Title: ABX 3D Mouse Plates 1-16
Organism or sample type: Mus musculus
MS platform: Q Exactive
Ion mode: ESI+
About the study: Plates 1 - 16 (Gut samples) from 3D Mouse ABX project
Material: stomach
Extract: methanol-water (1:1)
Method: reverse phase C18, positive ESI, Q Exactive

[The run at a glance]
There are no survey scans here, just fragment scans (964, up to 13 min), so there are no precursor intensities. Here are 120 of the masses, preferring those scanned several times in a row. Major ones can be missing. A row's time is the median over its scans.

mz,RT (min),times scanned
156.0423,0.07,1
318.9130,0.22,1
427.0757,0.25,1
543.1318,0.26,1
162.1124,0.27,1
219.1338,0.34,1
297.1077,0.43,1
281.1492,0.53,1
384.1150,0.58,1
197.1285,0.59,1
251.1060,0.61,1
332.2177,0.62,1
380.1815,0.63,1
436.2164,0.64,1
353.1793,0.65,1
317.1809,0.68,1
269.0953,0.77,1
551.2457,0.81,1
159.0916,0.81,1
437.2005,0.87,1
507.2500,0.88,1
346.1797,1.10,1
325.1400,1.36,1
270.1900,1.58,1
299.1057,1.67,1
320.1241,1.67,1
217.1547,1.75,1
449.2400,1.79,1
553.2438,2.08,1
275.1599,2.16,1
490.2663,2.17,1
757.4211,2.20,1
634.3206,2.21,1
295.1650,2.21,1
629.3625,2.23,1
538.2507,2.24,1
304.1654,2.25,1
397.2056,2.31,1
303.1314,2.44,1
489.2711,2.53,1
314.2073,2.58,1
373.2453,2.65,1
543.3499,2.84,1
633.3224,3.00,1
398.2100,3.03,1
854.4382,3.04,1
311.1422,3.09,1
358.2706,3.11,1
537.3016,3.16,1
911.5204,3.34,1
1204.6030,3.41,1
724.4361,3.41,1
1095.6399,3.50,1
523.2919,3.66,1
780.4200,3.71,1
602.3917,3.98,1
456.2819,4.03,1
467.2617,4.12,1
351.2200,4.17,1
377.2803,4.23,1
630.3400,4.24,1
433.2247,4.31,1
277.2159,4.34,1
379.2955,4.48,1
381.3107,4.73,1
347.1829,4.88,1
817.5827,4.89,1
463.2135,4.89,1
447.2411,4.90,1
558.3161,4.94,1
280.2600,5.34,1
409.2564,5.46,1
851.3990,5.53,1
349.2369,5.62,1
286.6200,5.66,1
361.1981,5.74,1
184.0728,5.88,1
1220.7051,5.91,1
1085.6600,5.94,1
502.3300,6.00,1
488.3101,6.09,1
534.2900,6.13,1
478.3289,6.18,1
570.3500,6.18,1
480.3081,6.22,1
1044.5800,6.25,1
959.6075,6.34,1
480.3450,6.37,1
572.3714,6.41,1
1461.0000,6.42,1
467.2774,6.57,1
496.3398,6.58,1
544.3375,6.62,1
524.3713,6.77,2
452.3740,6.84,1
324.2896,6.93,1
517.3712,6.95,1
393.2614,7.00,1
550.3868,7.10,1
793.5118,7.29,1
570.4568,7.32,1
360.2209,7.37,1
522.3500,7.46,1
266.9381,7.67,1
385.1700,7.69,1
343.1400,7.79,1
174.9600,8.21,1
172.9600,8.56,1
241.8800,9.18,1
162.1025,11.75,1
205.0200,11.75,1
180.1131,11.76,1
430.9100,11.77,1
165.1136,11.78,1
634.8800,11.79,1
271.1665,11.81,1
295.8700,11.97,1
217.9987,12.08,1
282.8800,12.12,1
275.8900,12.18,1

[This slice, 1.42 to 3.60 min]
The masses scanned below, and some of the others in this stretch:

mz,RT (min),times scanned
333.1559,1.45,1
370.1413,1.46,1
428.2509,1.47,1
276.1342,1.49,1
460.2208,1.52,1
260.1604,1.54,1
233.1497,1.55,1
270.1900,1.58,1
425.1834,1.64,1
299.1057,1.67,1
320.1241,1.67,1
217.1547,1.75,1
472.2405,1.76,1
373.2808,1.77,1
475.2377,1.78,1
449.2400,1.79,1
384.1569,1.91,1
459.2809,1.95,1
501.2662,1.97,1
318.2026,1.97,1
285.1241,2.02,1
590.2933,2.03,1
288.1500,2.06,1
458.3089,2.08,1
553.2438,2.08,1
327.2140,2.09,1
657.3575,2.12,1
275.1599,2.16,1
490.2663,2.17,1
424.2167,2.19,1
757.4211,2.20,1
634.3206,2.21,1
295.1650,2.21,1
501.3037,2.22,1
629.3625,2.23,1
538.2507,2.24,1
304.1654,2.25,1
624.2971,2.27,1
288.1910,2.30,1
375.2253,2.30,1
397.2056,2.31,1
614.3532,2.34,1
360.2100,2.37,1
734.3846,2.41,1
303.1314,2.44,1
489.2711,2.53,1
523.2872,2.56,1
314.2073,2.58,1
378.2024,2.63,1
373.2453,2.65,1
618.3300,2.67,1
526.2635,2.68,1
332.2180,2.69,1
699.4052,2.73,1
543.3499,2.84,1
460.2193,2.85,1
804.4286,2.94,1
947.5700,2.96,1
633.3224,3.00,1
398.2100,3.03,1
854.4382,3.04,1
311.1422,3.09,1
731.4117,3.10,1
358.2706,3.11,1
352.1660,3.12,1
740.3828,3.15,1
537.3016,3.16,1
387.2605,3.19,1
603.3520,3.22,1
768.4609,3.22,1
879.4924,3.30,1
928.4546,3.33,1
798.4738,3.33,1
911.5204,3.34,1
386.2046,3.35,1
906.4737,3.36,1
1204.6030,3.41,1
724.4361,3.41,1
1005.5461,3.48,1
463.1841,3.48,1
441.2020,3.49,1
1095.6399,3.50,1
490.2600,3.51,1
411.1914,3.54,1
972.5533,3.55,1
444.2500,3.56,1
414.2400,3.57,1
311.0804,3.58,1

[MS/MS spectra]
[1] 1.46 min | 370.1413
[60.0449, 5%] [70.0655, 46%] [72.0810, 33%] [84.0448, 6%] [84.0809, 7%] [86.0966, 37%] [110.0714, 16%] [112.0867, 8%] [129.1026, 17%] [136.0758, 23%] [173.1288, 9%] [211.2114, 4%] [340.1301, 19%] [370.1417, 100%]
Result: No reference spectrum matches. No confident formula. Precursor loses CH2O to 340.1301. By mass alone: 173.1288 C8H17N2O2+, 136.0758 C8H10NO+, 129.1026 C6H13N2O+, 112.0867 C5H10N3+, 110.0714 C5H8N3+, 86.0966 C5H12N+, 84.0809 C5H10N+, 84.0448 C4H6NO+, 72.0810 C4H10N+, 70.0655 C4H8N+, 60.0449 C2H6NO+.

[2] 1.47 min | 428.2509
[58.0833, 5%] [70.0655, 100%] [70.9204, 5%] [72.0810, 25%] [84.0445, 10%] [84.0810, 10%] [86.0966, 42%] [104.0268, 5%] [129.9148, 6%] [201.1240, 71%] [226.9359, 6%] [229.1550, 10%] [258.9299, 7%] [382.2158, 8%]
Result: Ion formula probably C19H34N5O6+. Another ion of the same compound would help confirm this. Confidence 0.80.
Peaks:
  229.1550: C11H21N2O3+
  201.1240: C9H17N2O3+
  86.0966: C5H12N+
  84.0810: C5H10N+
  84.0445: C4H6NO+
  72.0810: C4H10N+
  70.0655: C4H8N+

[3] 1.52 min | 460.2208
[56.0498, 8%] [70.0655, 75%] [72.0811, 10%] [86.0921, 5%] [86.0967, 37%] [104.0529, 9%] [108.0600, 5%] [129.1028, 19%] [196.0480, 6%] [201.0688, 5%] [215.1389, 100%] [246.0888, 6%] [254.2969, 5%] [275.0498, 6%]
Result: Ion C19H34N5O6S+, likely [M+H]+ of C19H33N5O6S; structure open. Confidence 0.82.
Ranked candidates for C19H33N5O6S [M+H]+:
  14% CSCCC(N)C(=O)NC(CC(N)=O)C(=O)N1CCCC1C(=O)NC(C(=O)O)C(C)C (in silico)
  86% not listed
Peaks:
  215.1389: C10H19N2O3+
  201.0688: C8H13N2O2S+
  129.1028: C6H13N2O+
  104.0529: C4H10NS+
  86.0967: C5H12N+
  72.0811: C4H10N+
  70.0655: C4H8N+
  56.0498: C3H6N+

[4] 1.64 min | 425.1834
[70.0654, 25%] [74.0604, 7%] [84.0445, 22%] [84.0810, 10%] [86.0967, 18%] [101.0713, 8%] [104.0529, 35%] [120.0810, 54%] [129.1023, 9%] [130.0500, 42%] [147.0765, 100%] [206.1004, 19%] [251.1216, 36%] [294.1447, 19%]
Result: [M+H]+ of C19H28N4O5S; probably Met-Phe-Gln, CSCCC(N)C(=O)NC(Cc1ccccc1)C(=O)NC(CCC(N)=O)C(=O)O or a near isomer. Confidence 0.73. Class: Polypeptides.
Peaks:
  294.1447: C14H20N3O4+
  251.1216: C13H19N2OS+
  206.1004: C12H16NS+
  147.0765: C5H11N2O3+
  130.0500: C5H8NO3+
  129.1023: C6H13N2O+
  120.0810: C8H10N+
  104.0529: C4H10NS+
  101.0713: C4H9N2O+
  86.0967: C5H12N+
  84.0810: C5H10N+
  84.0445: C4H6NO+
  74.0604: C3H8NO+
  70.0654: C4H8N+

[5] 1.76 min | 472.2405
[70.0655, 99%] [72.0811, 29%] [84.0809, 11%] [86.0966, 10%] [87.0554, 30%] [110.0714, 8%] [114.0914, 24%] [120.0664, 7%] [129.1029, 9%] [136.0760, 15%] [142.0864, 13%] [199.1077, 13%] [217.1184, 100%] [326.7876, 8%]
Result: Ion C20H34N5O8+, likely [M+H]+ of C20H33N5O8; structure open. Confidence 0.74.
Ranked candidates for C20H33N5O8 [M+H]+:
  13% CC(=O)NC(C(=O)NC(CC(N)=O)C(=O)N1CCCC1C(=O)NC(C(=O)O)C(C)O)C(C)C (in silico)
  87% not listed
Peaks:
  217.1184: C9H17N2O4+
  199.1077: C9H15N2O3+
  142.0864: C7H12NO2+
  136.0760: C8H10NO+
  129.1029: C6H13N2O+
  120.0664: C4H10NO3+
  114.0914: C6H12NO+
  110.0714: C5H8N3+
  87.0554: C3H7N2O+
  86.0966: C5H12N+
  84.0809: C5H10N+
  72.0811: C4H10N+
  70.0655: C4H8N+

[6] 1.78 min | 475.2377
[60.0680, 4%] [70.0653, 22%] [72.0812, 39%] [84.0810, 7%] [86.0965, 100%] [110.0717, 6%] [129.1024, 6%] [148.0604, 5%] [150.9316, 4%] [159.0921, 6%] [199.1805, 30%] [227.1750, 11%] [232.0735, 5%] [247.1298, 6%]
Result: Ion formula probably C20H35N4O9+. Confidence 0.72. Class: Polypeptides.
Peaks:
  247.1298: C10H19N2O5+
  227.1750: C12H23N2O2+
  199.1805: C11H23N2O+
  159.0921: C10H11N2+
  148.0604: C5H10NO4+
  129.1024: C6H13N2O+
  110.0717: C5H8N3+
  86.0965: C5H12N+
  84.0810: C5H10N+
  72.0812: C4H10N+
  70.0653: C4H8N+

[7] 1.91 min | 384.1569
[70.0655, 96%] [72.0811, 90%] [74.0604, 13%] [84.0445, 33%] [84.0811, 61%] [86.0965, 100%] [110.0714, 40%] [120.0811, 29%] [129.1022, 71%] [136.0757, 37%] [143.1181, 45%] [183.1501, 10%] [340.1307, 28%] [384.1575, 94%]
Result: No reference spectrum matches. Formula candidates: C20H22N3O5+, score 0.08. By mass alone: 143.1181 C7H15N2O+, 136.0757 C8H10NO+, 129.1022 C6H13N2O+, 120.0811 C8H10N+, 110.0714 C5H8N3+, 86.0965 C5H12N+, 84.0811 C5H10N+, 84.0445 C4H6NO+, 74.0604 C3H8NO+, 72.0811 C4H10N+, 70.0655 C4H8N+.

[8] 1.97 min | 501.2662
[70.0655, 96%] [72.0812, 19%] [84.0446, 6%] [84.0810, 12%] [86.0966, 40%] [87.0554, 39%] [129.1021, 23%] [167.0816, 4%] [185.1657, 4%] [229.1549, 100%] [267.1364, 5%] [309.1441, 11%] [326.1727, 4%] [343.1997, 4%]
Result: Ion formula probably C21H37N6O8+. Confidence 0.57.
Peaks:
  309.1441: C15H21N2O5+
  267.1364: C14H15N6+
  229.1549: C11H21N2O3+
  185.1657: C10H21N2O+
  167.0816: C8H11N2O2+
  129.1021: C6H13N2O+
  87.0554: C3H7N2O+
  86.0966: C5H12N+
  84.0810: C5H10N+
  84.0446: C4H6NO+
  72.0812: C4H10N+
  70.0655: C4H8N+

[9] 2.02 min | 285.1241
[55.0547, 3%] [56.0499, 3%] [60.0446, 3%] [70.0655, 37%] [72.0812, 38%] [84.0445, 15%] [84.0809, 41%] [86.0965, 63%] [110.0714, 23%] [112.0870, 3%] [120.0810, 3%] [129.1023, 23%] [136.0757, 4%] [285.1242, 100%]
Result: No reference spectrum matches. Formula candidates: C16H17N2O3+, score 0.19. By mass alone: 136.0757 C8H10NO+, 129.1023 C6H13N2O+, 110.0714 C5H8N3+, 86.0965 C5H12N+, 84.0809 C5H10N+, 84.0445 C4H6NO+, 72.0812 C4H10N+, 70.0655 C4H8N+, 56.0499 C3H6N+.

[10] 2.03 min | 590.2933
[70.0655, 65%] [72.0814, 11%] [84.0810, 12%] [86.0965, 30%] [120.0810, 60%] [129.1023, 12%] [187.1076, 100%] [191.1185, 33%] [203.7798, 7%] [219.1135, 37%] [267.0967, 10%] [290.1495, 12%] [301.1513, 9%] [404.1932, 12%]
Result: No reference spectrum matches. No confident formula. By mass alone: 129.1023 C6H13N2O+, 120.0810 C8H10N+, 86.0965 C5H12N+, 84.0810 C5H10N+, 72.0814 C4H10N+, 70.0655 C4H8N+.

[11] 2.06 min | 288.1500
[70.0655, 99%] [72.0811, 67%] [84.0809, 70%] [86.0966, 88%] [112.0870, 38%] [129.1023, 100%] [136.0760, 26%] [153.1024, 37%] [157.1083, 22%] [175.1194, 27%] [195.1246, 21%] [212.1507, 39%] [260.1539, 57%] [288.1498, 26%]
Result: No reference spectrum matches. No confident formula. By mass alone: 157.1083 C6H13N4O+, 153.1024 C8H13N2O+, 129.1023 C6H13N2O+, 112.0870 C5H10N3+, 86.0966 C5H12N+, 84.0809 C5H10N+, 72.0811 C4H10N+, 70.0655 C4H8N+.

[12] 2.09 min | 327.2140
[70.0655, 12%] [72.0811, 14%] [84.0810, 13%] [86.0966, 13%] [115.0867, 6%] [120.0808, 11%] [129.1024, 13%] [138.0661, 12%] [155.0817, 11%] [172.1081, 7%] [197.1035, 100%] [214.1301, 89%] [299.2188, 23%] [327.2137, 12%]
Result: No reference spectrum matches. Formula candidates: C14H27N6O3+, score 0.27. Precursor loses CO to 299.2188. By mass alone: 172.1081 C7H14N3O2+, 138.0661 C6H8N3O+, 129.1024 C6H13N2O+, 120.0808 C8H10N+, 115.0867 C5H11N2O+, 86.0966 C5H12N+, 84.0810 C5H10N+, 72.0811 C4H10N+, 70.0655 C4H8N+.

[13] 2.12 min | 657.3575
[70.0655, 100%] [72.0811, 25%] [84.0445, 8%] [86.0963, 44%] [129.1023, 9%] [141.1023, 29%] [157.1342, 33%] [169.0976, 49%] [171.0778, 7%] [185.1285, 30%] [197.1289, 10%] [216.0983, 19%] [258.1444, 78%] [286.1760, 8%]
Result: Ion C28H49N8O10+, likely [M+H]+ of C28H48N8O10; structure open. Confidence 0.89.
Ranked candidates for C28H48N8O10 [M+H]+:
  17% CC(C)CC(NC(=O)C(C)N)C(=O)NC(C(=O)NC(CC(N)=O)C(=O)N1CCCC1C(=O)NC(C)C(=O)NC(C)C(=O)O)C(C)O (in silico)
  83% not listed
Peaks:
  286.1760: C13H24N3O4+
  258.1444: C11H20N3O4+
  216.0983: C8H14N3O4+
  197.1289: C10H17N2O2+
  185.1285: C9H17N2O2+
  169.0976: C8H13N2O2+
  157.1342: C8H17N2O+
  141.1023: C7H13N2O+
  129.1023: C6H13N2O+
  86.0963: C5H12N+
  84.0445: C4H6NO+
  72.0811: C4H10N+
  70.0655: C4H8N+

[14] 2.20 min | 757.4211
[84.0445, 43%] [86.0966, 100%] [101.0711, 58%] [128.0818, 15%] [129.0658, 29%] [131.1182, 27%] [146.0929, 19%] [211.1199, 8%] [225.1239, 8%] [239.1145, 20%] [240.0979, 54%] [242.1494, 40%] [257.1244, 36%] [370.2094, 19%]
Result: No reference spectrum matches. No confident formula. By mass alone: 131.1182 C6H15N2O+, 129.0658 C5H9N2O2+, 128.0818 C5H10N3O+, 101.0711 C4H9N2O+, 86.0966 C5H12N+, 84.0445 C4H6NO+.

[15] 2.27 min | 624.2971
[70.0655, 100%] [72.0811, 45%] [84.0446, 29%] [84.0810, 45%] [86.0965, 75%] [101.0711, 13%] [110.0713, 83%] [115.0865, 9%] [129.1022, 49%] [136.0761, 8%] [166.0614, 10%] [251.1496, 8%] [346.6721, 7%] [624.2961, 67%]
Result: Ion formula probably C25H43N7NaO10+. Another ion of the same compound would help confirm this. Confidence 0.55.
Peaks:
  624.2961: C25H43N7NaO10+ (precursor)
  166.0614: C7H8N3O2+
  136.0761: C8H10NO+
  129.1022: C6H13N2O+
  115.0865: C5H11N2O+
  110.0713: C5H8N3+
  101.0711: C4H9N2O+
  86.0965: C5H12N+
  84.0810: C5H10N+
  84.0446: C4H6NO+
  72.0811: C4H10N+
  70.0655: C4H8N+

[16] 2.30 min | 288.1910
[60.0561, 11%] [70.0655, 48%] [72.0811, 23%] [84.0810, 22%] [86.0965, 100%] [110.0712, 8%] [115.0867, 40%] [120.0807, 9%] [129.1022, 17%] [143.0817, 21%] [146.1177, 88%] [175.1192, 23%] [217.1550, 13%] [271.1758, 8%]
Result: Ion C13H26N3O4+, likely [M+H]+ of C13H25N3O4; structure open. This scan alone may not settle the call. Confidence 0.77.
Peaks:
  217.1550: C10H21N2O3+
  146.1177: C7H16NO2+
  143.0817: C6H11N2O2+
  129.1022: C6H13N2O+
  120.0807: C8H10N+
  115.0867: C5H11N2O+
  110.0712: C5H8N3+
  86.0965: C5H12N+
  84.0810: C5H10N+
  72.0811: C4H10N+
  70.0655: C4H8N+

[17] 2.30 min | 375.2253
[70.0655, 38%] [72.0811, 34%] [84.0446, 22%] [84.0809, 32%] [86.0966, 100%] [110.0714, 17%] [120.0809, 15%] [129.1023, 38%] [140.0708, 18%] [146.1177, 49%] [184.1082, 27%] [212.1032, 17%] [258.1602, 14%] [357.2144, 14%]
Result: Ion C16H31N4O6+, likely [M+H]+ of C16H30N4O6; structure open. This scan alone may not settle the call. Confidence 0.80.
Peaks:
  357.2144: C16H29N4O5+
  258.1602: C15H20N3O+
  212.1032: C9H14N3O3+
  184.1082: C8H14N3O2+
  146.1177: C7H16NO2+
  140.0708: C7H10NO2+
  129.1023: C6H13N2O+
  120.0809: C8H10N+
  110.0714: C5H8N3+
  86.0966: C5H12N+
  84.0809: C5H10N+
  84.0446: C4H6NO+
  72.0811: C4H10N+
  70.0655: C4H8N+

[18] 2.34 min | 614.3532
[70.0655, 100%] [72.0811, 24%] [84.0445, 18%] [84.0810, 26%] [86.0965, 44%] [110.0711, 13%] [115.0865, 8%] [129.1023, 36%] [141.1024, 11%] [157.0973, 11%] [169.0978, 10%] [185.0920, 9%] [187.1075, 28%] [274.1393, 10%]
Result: Ion formula probably C27H48N7O9+. Confidence 0.86.
Peaks:
  274.1393: C11H20N3O5+
  187.1075: C8H15N2O3+
  185.0920: C8H13N2O3+
  169.0978: C8H13N2O2+
  157.0973: C7H13N2O2+
  141.1024: C7H13N2O+
  129.1023: C6H13N2O+
  115.0865: C5H11N2O+
  110.0711: C5H8N3+
  86.0965: C5H12N+
  84.0810: C5H10N+
  84.0445: C4H6NO+
  72.0811: C4H10N+
  70.0655: C4H8N+

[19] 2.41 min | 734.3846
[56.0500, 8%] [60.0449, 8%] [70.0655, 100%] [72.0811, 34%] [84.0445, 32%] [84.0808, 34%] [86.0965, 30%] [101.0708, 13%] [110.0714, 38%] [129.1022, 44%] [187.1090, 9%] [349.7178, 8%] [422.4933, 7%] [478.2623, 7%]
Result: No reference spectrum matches. No confident formula. By mass alone: 129.1022 C6H13N2O+, 110.0714 C5H8N3+, 101.0708 C4H9N2O+, 86.0965 C5H12N+, 84.0808 C5H10N+, 84.0445 C4H6NO+, 72.0811 C4H10N+, 70.0655 C4H8N+, 60.0449 C2H6NO+, 56.0500 C3H6N+.

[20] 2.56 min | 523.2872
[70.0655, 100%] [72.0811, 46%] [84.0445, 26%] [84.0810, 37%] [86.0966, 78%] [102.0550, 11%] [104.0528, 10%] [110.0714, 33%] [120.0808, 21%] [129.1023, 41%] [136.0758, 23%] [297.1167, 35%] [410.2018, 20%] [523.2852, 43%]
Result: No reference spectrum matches. Formula candidates: C24H39N6O7+, score 0.22. By mass alone: 136.0758 C8H10NO+, 129.1023 C6H13N2O+, 120.0808 C8H10N+, 110.0714 C5H8N3+, 102.0550 C4H8NO2+, 86.0966 C5H12N+, 84.0810 C5H10N+, 84.0445 C4H6NO+, 72.0811 C4H10N+, 70.0655 C4H8N+.

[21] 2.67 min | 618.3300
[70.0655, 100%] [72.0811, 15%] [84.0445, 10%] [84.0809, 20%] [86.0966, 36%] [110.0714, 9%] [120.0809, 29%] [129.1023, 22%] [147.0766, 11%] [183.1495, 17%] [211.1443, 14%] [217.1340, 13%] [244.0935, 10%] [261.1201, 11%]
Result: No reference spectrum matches. No confident formula. By mass alone: 147.0766 C5H11N2O3+, 129.1023 C6H13N2O+, 120.0809 C8H10N+, 110.0714 C5H8N3+, 86.0966 C5H12N+, 84.0809 C5H10N+, 84.0445 C4H6NO+, 72.0811 C4H10N+, 70.0655 C4H8N+.

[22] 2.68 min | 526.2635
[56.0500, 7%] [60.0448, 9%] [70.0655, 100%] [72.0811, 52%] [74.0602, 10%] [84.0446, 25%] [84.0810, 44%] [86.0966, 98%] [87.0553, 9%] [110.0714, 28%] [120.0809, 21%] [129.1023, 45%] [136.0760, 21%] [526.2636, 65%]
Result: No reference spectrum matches. No confident formula. By mass alone: 136.0760 C8H10NO+, 129.1023 C6H13N2O+, 120.0809 C8H10N+, 110.0714 C5H8N3+, 87.0553 C3H7N2O+, 86.0966 C5H12N+, 84.0810 C5H10N+, 84.0446 C4H6NO+, 74.0602 C3H8NO+, 72.0811 C4H10N+, 70.0655 C4H8N+, 60.0448 C2H6NO+, 56.0500 C3H6N+.

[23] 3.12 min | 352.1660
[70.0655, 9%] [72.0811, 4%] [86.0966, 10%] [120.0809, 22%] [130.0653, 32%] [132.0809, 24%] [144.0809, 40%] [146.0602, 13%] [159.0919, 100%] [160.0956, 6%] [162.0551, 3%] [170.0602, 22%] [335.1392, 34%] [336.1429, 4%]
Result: [M+H]+ of Trp-Phe (C20H21N3O3); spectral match. c12ccccc1[nH]cc2CC(N)C(=O)NC(Cc1ccccc1)C(=O)O A positional isomer or stereoisomer could give the same spectrum.
Peaks:
  335.1392: C20H19N2O3+
  170.0602: C11H8NO+
  159.0919: C10H11N2+ tryptophan immonium
  146.0602: C9H8NO+
  144.0809: C10H10N+
  132.0809: C9H10N+ (piece *Cc1c[nH]c2ccccc12)
  130.0653: C9H8N+ indolylmethyl (quinolinium)
  120.0809: C8H10N+ phenylalanine immonium

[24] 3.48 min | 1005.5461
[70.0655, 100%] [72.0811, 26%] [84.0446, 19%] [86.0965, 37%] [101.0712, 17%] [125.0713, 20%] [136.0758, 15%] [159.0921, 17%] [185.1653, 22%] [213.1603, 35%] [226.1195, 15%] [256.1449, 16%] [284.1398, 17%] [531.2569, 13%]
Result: Ion C50H73N10O12+, likely [M+H]+ of C50H72N10O12; structure open. Confidence 0.89. Class: Polypeptides.
Ranked candidates for C50H72N10O12 [M+H]+:
  13% CC(C)CC(N)C(=O)NC(C(=O)NC(C(=O)NC(Cc1ccc(O)cc1)C(=O)N1CCCC1C(=O)NC(Cc1c[nH]c2ccccc12)C(=O)NC(C(=O)NC(CCC(N)=O)C(=O)O)C(C)O)C(C)C)C(C)C (in silico)
  87% not listed
Peaks:
  284.1398: C16H18N3O2+
  256.1449: C15H18N3O+
  226.1195: C10H16N3O3+
  213.1603: C11H21N2O2+
  185.1653: C10H21N2O+
  159.0921: C10H11N2+
  136.0758: C8H10NO+
  125.0713: C6H9N2O+
  101.0712: C4H9N2O+
  86.0965: C5H12N+
  84.0446: C4H6NO+
  72.0811: C4H10N+
  70.0655: C4H8N+

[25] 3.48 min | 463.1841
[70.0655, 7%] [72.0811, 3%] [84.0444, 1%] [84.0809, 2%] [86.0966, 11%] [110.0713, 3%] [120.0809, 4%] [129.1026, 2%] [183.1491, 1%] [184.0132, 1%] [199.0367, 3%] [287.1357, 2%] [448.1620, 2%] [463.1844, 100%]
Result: Tentatively Diferuloyl putrescine, COc1cc(C=CC(=O)NCCCCNC(=O)C=Cc2ccc(O)c(OC)c2)ccc1O (C24H28N2O6, [M+Na]+). Confidence 0.66.
Ranked candidates for C24H28N2O6 [M+Na]+:
  66% Diferuloyl putrescine, COc1cc(C=CC(=O)NCCCCNC(=O)C=Cc2ccc(O)c(OC)c2)ccc1O
  5% COc1ccc(C=CC(=O)NCCCCNC(=O)C=Cc2ccc(OC)c(O)c2)cc1O
  29% not listed
Peaks:
  463.1844: C24H28N2NaO6+ (precursor)
  448.1620: C23H25N2NaO6+•
  287.1357: C14H20N2NaO3+
  199.0367: C10H8NaO3+
  183.1491: C10H19N2O+
  129.1026: C6H13N2O+
  120.0809: C8H10N+
  86.0966: C5H12N+
  84.0809: C5H10N+
  84.0444: C4H6NO+
  72.0811: C4H10N+
  70.0655: C4H8N+

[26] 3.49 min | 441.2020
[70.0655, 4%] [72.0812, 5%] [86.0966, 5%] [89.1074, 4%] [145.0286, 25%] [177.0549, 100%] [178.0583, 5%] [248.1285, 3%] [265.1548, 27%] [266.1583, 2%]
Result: Comes out with scan 25, and together they fit one molecule, C24H28N2O6, as [M+Na]+ there and [M+H]+ here. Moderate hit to Diferuloyl putrescine, COc1cc(C=CC(=O)NCCCCNC(=O)C=Cc2ccc(O)c(OC)c2)ccc1O; C24H28N2O6 as [M+H]+. The formula is firmer than the structure. Belongs to Benzenoids > Phenols.
Peaks:
  265.1548: C14H21N2O3+
  248.1285: C14H18NO3+
  177.0549: C10H9O3+
  145.0286: C9H5O2+

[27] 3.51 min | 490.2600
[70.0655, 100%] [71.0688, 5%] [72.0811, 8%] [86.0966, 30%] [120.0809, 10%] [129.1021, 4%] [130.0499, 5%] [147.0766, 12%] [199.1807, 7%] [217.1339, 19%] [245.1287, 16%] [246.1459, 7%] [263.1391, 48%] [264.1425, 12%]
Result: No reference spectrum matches. No confident formula. By mass alone: 147.0766 C5H11N2O3+, 120.0809 C8H10N+, 86.0966 C5H12N+, 72.0811 C4H10N+, 70.0655 C4H8N+.

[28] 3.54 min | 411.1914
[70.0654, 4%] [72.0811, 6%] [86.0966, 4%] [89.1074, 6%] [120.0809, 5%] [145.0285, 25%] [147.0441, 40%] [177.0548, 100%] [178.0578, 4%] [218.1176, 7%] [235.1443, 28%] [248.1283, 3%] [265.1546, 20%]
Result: Likely COc1cc(C=CC(=O)NCCCCNC(=O)C=Cc2ccc(O)cc2)ccc1O (C23H26N2O5, [M+H]+). Confidence 0.72. Class: Cinnamic acids and derivatives.
Ranked candidates for C23H26N2O5 [M+H]+:
  72% COc1cc(C=CC(=O)NCCCCNC(=O)C=Cc2ccc(O)cc2)ccc1O
  4% Coumaroyl feruloylputrescine, COc1cc(C=CC(=O)N(CCCCN)C(=O)C=Cc2ccc(O)cc2)ccc1O
  24% not listed
Peaks:
  265.1546: C14H21N2O3+
  235.1443: C13H19N2O2+ (piece *NCCCCNC(=O)C=Cc1ccc(O)cc1)
  218.1176: C13H16NO2+ (piece *CCCCNC(=O)C=Cc1ccc(O)cc1)
  177.0548: C10H9O3+ feruloyl acylium
  147.0441: C9H7O2+ coumaroyl acylium
  145.0285: C9H5O2+
  120.0809: C8H10N+
  89.1074: C4H13N2+
  86.0966: C5H12N+
  72.0811: C4H10N+

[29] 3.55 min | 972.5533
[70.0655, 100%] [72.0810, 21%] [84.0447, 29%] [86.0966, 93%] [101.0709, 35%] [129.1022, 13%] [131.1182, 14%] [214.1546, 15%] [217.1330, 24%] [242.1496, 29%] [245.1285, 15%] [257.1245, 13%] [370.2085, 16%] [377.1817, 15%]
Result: Ion formula probably C46H74N11O12+. Confidence 0.55.
Peaks:
  257.1245: C10H17N4O4+
  245.1285: C14H17N2O2+
  242.1496: C11H20N3O3+
  217.1330: C13H17N2O+
  214.1546: C10H20N3O2+
  131.1182: C6H15N2O+
  129.1022: C6H13N2O+
  101.0709: C4H9N2O+
  86.0966: C5H12N+
  84.0447: C4H6NO+
  72.0810: C4H10N+
  70.0655: C4H8N+

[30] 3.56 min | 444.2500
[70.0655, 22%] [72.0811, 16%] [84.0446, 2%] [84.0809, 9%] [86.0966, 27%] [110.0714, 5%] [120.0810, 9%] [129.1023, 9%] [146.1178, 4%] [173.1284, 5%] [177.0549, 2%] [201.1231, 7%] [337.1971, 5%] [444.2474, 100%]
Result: Ion formula probably C24H34N3O5+. Another ion of the same compound would help confirm this. Confidence 0.66.
Peaks:
  444.2474: C24H34N3O5+ (precursor)
  201.1231: C9H17N2O3+
  177.0549: C10H9O3+
  173.1284: C8H17N2O2+
  146.1178: C7H16NO2+
  129.1023: C6H13N2O+
  120.0810: C8H10N+
  110.0714: C5H8N3+
  86.0966: C5H12N+
  84.0809: C5H10N+
  84.0446: C4H6NO+
  72.0811: C4H10N+
  70.0655: C4H8N+

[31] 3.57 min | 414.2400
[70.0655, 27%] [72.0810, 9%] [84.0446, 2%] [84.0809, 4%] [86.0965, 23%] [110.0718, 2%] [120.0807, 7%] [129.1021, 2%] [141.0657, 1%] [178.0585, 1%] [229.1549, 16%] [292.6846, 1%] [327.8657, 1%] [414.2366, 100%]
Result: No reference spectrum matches. No confident formula. By mass alone: 129.1021 C6H13N2O+, 120.0807 C8H10N+, 86.0965 C5H12N+, 84.0809 C5H10N+, 84.0446 C4H6NO+, 72.0810 C4H10N+, 70.0655 C4H8N+.

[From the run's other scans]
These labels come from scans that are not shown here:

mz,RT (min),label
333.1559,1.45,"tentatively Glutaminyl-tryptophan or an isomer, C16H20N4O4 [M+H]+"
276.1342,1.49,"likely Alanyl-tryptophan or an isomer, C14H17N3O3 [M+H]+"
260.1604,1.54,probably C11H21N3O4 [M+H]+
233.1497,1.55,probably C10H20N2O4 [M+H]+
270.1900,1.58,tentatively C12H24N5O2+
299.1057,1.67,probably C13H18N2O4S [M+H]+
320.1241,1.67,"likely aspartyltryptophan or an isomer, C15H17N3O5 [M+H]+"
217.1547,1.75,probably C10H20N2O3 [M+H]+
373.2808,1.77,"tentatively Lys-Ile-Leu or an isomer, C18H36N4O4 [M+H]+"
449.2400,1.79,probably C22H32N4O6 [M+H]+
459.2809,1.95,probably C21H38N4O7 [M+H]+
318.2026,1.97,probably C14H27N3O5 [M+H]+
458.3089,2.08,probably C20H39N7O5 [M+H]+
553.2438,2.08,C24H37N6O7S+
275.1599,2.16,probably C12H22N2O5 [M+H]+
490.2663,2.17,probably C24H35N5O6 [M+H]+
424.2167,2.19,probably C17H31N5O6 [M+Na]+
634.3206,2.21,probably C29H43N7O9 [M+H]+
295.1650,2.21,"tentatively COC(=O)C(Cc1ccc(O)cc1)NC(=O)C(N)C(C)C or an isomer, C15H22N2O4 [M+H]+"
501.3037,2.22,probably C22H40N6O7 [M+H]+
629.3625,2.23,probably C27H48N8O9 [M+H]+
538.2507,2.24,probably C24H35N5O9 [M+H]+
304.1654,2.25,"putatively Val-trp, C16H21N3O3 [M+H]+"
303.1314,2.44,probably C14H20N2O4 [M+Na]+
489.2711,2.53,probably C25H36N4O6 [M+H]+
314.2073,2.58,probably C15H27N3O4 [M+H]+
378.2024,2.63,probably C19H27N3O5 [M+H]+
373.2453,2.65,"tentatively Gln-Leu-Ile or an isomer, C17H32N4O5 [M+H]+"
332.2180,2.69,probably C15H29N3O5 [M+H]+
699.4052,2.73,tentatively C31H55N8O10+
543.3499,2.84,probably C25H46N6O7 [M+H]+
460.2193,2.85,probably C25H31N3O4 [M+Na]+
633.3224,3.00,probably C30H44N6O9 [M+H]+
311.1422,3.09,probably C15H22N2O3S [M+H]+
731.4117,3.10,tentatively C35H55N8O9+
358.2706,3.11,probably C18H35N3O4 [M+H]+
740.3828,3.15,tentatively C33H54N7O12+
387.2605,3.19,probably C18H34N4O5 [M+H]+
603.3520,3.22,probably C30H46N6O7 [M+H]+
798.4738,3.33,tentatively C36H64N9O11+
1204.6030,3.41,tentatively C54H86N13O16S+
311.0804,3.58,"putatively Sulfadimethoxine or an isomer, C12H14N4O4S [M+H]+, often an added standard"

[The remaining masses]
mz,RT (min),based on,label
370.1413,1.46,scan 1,no label
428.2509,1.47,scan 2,tentatively C19H34N5O6+
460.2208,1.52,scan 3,probably C19H33N5O6S [M+H]+
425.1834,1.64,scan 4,"likely Met-Phe-Gln or an isomer, C19H28N4O5S [M+H]+"
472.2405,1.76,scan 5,probably C20H33N5O8 [M+H]+
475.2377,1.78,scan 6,tentatively C20H35N4O9+
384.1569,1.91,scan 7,no label
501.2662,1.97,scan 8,tentatively C21H37N6O8+
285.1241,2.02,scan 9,no label
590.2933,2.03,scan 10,no label
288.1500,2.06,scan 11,no label
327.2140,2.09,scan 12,no label
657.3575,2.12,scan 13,probably C28H48N8O10 [M+H]+
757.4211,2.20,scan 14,no label
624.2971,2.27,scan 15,tentatively C25H43N7NaO10+
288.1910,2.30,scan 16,probably C13H25N3O4 [M+H]+
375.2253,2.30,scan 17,probably C16H30N4O6 [M+H]+
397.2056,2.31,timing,probably [M+Na]+ of the molecule that gives 375.2253 (C16H30N4O6)
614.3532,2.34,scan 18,tentatively C27H48N7O9+
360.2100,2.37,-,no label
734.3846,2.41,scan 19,no label
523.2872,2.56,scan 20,no label
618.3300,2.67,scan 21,no label
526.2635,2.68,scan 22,no label
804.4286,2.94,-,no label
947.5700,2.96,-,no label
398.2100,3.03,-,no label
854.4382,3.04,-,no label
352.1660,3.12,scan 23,"putatively Trp-Phe, C20H21N3O3 [M+H]+"
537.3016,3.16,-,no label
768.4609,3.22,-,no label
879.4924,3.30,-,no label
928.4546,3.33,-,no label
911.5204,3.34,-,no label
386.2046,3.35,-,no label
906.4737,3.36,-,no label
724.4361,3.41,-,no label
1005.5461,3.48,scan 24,probably C50H72N10O12 [M+H]+
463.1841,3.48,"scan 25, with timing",probably [M+Na]+ of the molecule that gives 441.2020 (tentatively Diferuloyl putrescine or an isomer)
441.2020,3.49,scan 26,"tentatively Diferuloyl putrescine or an isomer, C24H28N2O6 [M+H]+"
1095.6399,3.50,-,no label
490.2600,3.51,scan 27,no label
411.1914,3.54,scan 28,"likely COc1cc(C=CC(=O)NCCCCNC(=O)C=Cc2ccc(O)cc2)ccc1O, C23H26N2O5 [M+H]+"
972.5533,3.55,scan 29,tentatively C46H74N11O12+
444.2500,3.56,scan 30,tentatively C24H34N3O5+
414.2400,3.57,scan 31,no label

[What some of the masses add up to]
- At 2.30 min, 2 masses probably come from one molecule, C16H30N4O6: 375.2253 [M+H]+ and 397.2056 [M+Na]+.
- At 3.49 min, 2 masses probably come from one molecule, tentatively Diferuloyl putrescine or an isomer (C24H28N2O6): 441.2020 [M+H]+ and 463.1841 [M+Na]+.